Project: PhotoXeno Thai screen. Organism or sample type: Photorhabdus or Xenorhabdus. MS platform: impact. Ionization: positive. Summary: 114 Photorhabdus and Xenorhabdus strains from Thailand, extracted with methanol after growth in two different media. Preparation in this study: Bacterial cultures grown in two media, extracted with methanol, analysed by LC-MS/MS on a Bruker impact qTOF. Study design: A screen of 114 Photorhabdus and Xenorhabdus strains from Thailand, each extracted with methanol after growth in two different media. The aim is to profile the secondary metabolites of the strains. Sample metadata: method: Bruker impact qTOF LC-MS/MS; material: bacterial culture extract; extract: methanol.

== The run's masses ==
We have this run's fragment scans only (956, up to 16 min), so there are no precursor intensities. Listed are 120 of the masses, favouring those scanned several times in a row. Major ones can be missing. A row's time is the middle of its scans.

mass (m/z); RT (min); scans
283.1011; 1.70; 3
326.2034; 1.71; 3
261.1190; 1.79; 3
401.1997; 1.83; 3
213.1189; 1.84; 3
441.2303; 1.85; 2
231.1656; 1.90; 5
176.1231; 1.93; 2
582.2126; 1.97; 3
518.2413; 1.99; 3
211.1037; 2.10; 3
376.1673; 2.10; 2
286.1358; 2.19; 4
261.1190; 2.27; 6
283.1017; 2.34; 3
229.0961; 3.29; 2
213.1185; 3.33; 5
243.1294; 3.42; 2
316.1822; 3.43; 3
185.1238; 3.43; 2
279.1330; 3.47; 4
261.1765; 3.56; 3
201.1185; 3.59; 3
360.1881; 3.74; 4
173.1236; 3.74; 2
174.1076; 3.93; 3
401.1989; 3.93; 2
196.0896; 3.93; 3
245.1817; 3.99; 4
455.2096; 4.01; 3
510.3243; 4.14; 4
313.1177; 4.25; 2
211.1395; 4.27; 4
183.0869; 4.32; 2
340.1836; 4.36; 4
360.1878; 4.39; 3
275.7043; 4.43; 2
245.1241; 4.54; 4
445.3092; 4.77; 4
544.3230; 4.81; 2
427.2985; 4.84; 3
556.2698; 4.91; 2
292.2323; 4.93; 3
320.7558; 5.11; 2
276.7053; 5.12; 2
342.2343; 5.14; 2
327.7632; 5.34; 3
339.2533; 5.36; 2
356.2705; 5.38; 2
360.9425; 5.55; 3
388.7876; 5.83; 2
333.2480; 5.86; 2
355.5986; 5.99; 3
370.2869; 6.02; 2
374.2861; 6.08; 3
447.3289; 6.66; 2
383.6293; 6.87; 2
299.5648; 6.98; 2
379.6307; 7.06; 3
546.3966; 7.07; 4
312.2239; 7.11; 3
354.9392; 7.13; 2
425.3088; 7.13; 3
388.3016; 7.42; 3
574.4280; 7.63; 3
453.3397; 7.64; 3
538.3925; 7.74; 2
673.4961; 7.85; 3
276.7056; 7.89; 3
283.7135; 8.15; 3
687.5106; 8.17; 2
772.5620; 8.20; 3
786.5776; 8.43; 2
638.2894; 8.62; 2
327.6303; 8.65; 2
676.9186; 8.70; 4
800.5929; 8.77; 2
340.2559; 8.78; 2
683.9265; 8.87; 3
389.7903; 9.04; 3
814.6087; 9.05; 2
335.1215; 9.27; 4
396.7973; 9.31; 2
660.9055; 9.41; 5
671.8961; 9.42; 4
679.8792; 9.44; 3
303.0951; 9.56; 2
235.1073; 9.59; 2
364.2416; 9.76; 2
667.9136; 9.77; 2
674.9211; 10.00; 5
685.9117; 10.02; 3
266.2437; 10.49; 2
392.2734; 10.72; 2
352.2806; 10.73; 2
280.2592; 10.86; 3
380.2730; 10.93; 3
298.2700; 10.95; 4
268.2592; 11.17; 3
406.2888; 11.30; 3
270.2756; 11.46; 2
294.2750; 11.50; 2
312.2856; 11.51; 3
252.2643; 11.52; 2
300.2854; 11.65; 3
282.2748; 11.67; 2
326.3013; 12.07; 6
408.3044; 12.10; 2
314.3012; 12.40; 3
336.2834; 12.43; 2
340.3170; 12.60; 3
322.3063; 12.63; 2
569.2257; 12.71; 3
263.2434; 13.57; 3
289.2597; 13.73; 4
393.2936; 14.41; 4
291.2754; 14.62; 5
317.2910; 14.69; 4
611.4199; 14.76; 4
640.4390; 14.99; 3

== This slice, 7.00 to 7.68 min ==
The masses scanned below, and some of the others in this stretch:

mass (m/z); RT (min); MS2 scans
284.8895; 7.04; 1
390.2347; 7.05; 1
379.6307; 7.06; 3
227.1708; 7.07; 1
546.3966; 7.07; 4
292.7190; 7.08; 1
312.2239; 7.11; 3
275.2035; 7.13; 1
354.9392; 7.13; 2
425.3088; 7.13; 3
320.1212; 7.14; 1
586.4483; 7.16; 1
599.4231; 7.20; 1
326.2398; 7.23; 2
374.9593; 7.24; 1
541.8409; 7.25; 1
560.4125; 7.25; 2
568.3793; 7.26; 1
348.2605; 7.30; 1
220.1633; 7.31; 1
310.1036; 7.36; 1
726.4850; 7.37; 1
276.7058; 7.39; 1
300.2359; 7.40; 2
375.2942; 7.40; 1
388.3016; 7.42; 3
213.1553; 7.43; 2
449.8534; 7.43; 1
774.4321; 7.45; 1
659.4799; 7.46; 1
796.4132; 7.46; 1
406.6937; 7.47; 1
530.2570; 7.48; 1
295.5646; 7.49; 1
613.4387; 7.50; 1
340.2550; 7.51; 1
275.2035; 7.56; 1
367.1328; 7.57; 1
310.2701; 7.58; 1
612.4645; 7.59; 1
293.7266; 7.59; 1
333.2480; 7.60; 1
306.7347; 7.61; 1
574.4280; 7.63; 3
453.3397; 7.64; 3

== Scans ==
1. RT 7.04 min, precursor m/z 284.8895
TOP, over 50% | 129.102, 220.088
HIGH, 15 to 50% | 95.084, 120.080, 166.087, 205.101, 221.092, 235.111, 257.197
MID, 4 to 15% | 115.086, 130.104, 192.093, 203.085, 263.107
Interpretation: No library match. No formula scored well.

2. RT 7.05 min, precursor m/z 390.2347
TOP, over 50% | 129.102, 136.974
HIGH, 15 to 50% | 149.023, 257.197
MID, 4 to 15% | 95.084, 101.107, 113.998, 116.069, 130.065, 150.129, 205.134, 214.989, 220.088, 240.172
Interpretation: Best ion formula, uncertain: C21H32N3O4+. A better scan would help confirm this.
Fragment ions:
- m/z 95.084 C7H11+
- m/z 101.107 C5H13N2+
- m/z 116.069 C5H10NO2+
- m/z 130.065 C9H8N+
- m/z 149.023 C8H5O3+
- m/z 205.134 C12H17N2O+

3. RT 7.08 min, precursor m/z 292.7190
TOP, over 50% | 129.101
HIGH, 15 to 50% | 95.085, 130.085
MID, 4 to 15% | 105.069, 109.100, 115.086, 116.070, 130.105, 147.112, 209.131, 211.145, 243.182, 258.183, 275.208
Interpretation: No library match. No formula scored well.

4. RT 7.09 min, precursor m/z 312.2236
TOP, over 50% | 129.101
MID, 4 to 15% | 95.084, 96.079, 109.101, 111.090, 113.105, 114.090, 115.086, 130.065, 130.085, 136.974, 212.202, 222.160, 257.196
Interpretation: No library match. No formula scored well. By mass alone: 115.086 C5H11N2O+, 113.105 C6H13N2+.

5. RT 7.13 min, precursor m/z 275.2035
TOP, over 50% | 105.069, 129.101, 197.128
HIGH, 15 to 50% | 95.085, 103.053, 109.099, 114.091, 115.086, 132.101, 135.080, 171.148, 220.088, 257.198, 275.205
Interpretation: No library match. No formula scored well.

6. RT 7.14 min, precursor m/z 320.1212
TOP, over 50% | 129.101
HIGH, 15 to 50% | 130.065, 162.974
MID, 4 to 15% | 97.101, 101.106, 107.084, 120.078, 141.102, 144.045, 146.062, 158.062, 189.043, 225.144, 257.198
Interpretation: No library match. No formula scored well. By mass alone: 101.106 C5H13N2+, 97.101 C7H13+.

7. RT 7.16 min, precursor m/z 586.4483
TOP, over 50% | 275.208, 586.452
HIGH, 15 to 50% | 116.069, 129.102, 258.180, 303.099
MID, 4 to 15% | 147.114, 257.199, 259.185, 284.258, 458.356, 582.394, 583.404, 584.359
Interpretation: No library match. No formula scored well. By mass alone: 116.069 C5H10NO2+.

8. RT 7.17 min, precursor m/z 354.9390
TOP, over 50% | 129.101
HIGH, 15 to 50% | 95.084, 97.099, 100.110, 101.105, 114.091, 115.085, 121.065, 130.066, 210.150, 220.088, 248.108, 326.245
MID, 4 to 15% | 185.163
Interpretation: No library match. No formula scored well. By mass alone: 115.085 C5H11N2O+, 101.105 C5H13N2+, 100.110 C6H14N+, 97.099 C7H13+.

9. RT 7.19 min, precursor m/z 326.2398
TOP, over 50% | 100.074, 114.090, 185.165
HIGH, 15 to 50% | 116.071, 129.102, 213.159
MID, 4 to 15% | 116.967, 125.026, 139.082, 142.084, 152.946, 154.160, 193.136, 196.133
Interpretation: Best ion formula, uncertain: C17H32N3O3+. Possibly formed in the source.
Fragment ions:
- m/z 100.074 C5H10NO+
- m/z 114.090 C6H12NO+
- m/z 116.071 C5H10NO2+
- m/z 142.084 C7H12NO2+
- m/z 154.160 C10H20N+
- m/z 185.165 C10H21N2O+
- m/z 196.133 C11H18NO2+
- m/z 213.159 C11H21N2O2+

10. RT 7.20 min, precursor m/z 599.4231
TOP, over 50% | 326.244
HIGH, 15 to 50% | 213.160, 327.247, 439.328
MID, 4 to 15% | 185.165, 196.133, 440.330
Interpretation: [M+H]+ of C33H54N6O4; a weak lead is Rhabdopeptide I, CNC(C(=O)NC(C(=O)N(C)C(C(=O)N(C)C(C(=O)NCCc1c[nH]c2ccccc12)C(C)C)C(C)C)C(C)C)C(C)C or something close to it. Class: Carboxylic acids and derivatives.
Fragment ions:
- m/z 185.165 C10H21N2O+
- m/z 196.133 C11H18NO2+
- m/z 213.160 C11H21N2O2+

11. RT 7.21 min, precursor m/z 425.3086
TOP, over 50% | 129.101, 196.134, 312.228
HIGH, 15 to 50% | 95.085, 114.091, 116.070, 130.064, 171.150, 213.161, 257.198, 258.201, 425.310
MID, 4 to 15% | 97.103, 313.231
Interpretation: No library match. Tentative formulas, best first: C22H41N4O4+, score 0.09. By mass alone: 171.150 C9H19N2O+, 116.070 C5H10NO2+.

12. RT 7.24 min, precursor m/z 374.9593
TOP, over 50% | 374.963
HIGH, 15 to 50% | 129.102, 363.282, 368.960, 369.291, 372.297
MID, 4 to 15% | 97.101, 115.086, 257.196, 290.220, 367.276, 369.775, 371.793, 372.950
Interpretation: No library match. No formula scored well. By mass alone: 115.086 C5H11N2O+, 97.101 C7H13+.

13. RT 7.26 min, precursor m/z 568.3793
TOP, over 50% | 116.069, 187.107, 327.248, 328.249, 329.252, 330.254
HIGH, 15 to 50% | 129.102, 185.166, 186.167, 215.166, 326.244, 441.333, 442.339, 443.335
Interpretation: Likely formula C30H51N5O4 ([M+Na]+, ion C30H51N5NaO4+). Class: Carboxylic acids and derivatives. This ion alone may not settle the call.
Fragment ions:
- m/z 185.166 C10H21N2O+
- m/z 330.254 C20H32N3O+

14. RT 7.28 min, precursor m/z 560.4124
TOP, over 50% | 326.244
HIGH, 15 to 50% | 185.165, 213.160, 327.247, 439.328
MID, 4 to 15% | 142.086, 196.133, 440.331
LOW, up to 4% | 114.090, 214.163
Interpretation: [M+H]+ of C31H53N5O4; a weak lead is CNC(C(=O)NC(C(=O)N(C)C(C(=O)N(C)C(C(=O)NCCc1ccccc1)C(C)C)C(C)C)C(C)C)C(C)C or something close to it. Class: Carboxylic acids and derivatives.
Fragment ions:
- m/z 142.086 C7H12NO2+
- m/z 185.165 C10H21N2O+
- m/z 196.133 C11H18NO2+
- m/z 213.160 C11H21N2O2+

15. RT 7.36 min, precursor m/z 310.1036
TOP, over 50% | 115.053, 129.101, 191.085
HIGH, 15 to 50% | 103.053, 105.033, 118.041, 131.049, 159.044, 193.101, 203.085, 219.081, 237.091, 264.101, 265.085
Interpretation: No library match. Tentative formulas, best first: C10H20N3O6S+, score 0.09. Mass differences fit CH3NO to 265.085.

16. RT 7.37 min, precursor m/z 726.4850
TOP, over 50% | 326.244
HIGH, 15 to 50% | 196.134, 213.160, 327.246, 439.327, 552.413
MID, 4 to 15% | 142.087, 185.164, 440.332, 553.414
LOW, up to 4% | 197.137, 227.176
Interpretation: Likely formula C39H63N7O6 ([M+H]+, ion C39H64N7O6+).
Chance of each structure for C39H63N7O6 [M+H]+:
- CNC(C(=O)NC(C(=O)N(C)C(C(=O)N(C)C(C(=O)N(C)C(C(=O)NCC(=O)c1c[nH]c2ccccc12)C(C)C)C(C)C)C(C)C)C(C)C)C(C)C (in silico): 15%
- CC(C)C(N)C(=O)N(C)C(C(=O)N(C)C(C(=O)N(C)C(C(=O)N(C)C(C(=O)NCC(=O)c1c[nH]c2ccccc12)C(C)C)C(C)C)C(C)C)C(C)C (in silico): 3%
- not listed: 82%
Fragment ions:
- m/z 142.087 C7H12NO2+
- m/z 185.164 C10H21N2O+
- m/z 196.134 C11H18NO2+
- m/z 213.160 C11H21N2O2+

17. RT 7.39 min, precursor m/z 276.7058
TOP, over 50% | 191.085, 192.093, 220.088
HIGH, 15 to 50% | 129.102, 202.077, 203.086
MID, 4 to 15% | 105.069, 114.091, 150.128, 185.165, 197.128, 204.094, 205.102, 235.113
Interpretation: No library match. No formula scored well.

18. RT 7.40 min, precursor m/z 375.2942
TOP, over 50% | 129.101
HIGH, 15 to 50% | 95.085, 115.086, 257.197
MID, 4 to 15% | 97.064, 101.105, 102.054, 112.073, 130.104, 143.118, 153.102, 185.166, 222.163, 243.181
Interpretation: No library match. Tentative formulas, best first: C18H39N4O4+, score 0.11. By mass alone: 115.086 C5H11N2O+, 102.054 C4H8NO2+, 101.105 C5H13N2+.

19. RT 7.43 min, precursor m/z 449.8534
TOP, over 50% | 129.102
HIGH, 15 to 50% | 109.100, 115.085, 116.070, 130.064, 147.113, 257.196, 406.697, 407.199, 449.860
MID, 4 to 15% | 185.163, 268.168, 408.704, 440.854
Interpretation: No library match. No formula scored well. By mass alone: 116.070 C5H10NO2+, 115.085 C5H11N2O+.

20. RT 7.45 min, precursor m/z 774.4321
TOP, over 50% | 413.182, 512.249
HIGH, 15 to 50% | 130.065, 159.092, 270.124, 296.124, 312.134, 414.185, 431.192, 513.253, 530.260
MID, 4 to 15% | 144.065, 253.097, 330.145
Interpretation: Likely formula C38H59N7O10 ([M+H]+, ion C38H60N7O10+).
Fragment ions:
- m/z 130.065 C9H8N+
- m/z 144.065 C6H10NO3+
- m/z 159.092 C10H11N2+
- m/z 530.260 C26H36N5O7+

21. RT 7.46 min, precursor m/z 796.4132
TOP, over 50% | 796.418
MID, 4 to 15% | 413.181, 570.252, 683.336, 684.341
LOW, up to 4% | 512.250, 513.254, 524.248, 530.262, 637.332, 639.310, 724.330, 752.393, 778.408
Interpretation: Appears at about the same time as scan 20, and the two masses fit one molecule, C38H59N7O10, as [M+H]+ there and [M+Na]+ here. So this ion is probably C38H59N7NaO10+.
Fragment ions:
- m/z 724.330 C33H47N7NaO10+ (C5H12 lost)
- m/z 778.408 C38H57N7NaO9+ (H2O lost)
- m/z 796.418 C38H59N7NaO10+ precursor

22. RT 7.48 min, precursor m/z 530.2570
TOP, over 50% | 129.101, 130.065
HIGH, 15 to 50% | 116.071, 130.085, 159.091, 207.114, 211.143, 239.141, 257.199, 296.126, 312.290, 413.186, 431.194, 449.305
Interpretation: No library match. No formula scored well. By mass alone: 116.071 C5H10NO2+.

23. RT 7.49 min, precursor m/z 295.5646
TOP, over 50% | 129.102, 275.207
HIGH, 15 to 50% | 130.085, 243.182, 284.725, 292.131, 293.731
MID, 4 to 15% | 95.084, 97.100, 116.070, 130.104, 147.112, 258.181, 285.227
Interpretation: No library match. No formula scored well.

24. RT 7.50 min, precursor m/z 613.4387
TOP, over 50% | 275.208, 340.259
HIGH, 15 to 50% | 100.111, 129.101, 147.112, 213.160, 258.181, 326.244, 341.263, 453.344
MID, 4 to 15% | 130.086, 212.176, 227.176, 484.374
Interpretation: Likely formula C34H56N6O4 ([M+H]+, ion C34H57N6O4+). Class: Carboxylic acids and derivatives.
Fragment ions:
- m/z 100.111 C6H14N+
- m/z 130.086 C6H12NO2+
- m/z 147.112 C6H15N2O2+
- m/z 212.176 C11H22N3O+
- m/z 213.160 C11H21N2O2+
- m/z 484.374 C31H50NO3+

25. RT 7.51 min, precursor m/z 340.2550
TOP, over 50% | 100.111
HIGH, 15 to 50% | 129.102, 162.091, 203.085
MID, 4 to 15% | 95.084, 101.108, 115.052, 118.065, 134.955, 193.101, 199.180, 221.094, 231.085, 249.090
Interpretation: Best ion formula, uncertain: C18H34N3O3+. Possibly formed in the source.
Fragment ions:
- m/z 95.084 C7H11+
- m/z 100.111 C6H14N+
- m/z 101.108 C5H13N2+
- m/z 115.052 C9H7+
- m/z 118.065 C8H8N+
- m/z 162.091 C10H12NO+
- m/z 199.180 C11H23N2O+

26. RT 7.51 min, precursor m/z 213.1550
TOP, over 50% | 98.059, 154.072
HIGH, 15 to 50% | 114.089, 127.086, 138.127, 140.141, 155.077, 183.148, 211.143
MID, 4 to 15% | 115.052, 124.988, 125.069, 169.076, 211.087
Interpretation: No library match. No formula scored well. By mass alone: 140.141 C9H18N+.

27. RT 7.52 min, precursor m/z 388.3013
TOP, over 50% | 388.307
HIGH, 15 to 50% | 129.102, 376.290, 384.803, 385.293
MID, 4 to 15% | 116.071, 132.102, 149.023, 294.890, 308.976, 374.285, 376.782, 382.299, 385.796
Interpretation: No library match. No formula scored well. By mass alone: 116.071 C5H10NO2+.

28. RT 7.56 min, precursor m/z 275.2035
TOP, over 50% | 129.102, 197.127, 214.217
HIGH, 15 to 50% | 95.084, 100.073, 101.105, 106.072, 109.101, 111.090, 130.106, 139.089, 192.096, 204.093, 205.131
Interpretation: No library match. No formula scored well. By mass alone: 109.101 C8H13+.

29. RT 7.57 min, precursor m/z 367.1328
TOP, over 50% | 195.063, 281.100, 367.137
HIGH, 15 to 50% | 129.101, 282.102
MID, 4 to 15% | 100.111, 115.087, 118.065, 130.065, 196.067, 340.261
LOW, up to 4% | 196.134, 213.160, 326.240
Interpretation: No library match. Tentative formulas, best first: C14H27N2O5S2+, score 0.08. By mass alone: 100.111 C6H14N+.

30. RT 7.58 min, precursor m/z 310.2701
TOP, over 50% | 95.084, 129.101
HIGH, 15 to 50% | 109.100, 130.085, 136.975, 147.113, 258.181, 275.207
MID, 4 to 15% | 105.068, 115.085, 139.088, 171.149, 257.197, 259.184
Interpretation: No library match. No formula scored well.

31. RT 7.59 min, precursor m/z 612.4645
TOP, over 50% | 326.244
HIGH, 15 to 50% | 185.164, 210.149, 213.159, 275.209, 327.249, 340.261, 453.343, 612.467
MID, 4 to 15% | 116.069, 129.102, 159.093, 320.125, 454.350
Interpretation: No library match. No formula scored well. By mass alone: 116.069 C5H10NO2+.

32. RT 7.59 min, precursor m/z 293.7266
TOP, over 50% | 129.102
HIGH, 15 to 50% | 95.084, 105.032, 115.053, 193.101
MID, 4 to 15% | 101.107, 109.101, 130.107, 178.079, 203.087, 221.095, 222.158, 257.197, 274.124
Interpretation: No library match. No formula scored well.

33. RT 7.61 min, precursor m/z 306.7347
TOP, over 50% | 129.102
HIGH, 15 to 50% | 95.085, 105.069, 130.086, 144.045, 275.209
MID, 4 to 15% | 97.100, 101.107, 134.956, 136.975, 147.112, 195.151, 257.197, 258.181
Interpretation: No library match. No formula scored well. By mass alone: 101.107 C5H13N2+, 97.100 C7H13+.

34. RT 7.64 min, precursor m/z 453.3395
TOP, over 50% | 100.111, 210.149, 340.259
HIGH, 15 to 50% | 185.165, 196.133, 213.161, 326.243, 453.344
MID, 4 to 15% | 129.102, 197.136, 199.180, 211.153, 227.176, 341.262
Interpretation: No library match. Tentative formulas, best first: C24H45N4O4+, score 0.09. By mass alone: 100.111 C6H14N+.

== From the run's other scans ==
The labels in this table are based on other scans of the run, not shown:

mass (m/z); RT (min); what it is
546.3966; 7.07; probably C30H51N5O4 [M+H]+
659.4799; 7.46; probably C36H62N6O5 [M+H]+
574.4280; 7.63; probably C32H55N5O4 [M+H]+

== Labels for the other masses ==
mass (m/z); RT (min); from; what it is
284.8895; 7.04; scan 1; unlabelled
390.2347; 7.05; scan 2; tentatively C21H32N3O4+
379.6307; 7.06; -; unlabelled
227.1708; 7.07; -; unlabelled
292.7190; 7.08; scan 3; unlabelled
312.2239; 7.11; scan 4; unlabelled
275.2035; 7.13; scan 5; unlabelled
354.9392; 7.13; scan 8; unlabelled
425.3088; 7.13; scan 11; unlabelled
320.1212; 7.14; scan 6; unlabelled
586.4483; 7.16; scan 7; unlabelled
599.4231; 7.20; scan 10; tentatively Rhabdopeptide I or an isomer, C33H54N6O4 [M+H]+
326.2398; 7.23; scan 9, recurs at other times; tentatively C17H32N3O3+ (perhaps background, or a peak's tail)
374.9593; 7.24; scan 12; unlabelled
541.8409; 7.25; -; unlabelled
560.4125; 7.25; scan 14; tentatively CNC(C(=O)NC(C(=O)N(C)C(C(=O)N(C)C(C(=O)NCCc1ccccc1)C(C)C)C(C)C)C(C)C)C(C)C or an isomer, C31H53N5O4 [M+H]+
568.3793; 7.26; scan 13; probably C30H51N5O4 [M+Na]+
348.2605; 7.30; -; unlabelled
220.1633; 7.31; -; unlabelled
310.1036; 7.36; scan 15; unlabelled
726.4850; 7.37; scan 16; probably C39H63N7O6 [M+H]+
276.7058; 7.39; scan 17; unlabelled
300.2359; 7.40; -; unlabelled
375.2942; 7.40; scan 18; unlabelled
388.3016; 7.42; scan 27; unlabelled
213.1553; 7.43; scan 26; unlabelled
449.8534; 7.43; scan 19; unlabelled
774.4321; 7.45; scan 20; probably C38H59N7O10 [M+H]+
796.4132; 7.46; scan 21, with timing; probably [M+Na]+ of the molecule that gives 774.4321 (C38H59N7O10)
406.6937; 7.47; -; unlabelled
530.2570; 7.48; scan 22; unlabelled
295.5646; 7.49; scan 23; unlabelled
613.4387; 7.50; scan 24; probably C34H56N6O4 [M+H]+
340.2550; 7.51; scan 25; tentatively C18H34N3O3+
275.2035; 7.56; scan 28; unlabelled
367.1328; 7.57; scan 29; unlabelled
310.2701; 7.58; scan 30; unlabelled
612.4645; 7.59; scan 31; unlabelled
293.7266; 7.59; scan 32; unlabelled
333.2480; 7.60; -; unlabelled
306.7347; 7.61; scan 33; unlabelled
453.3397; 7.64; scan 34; unlabelled

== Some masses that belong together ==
- At 7.45 min, 2 masses probably come from one molecule, C38H59N7O10: 774.4321 [M+H]+ and 796.4132 [M+Na]+.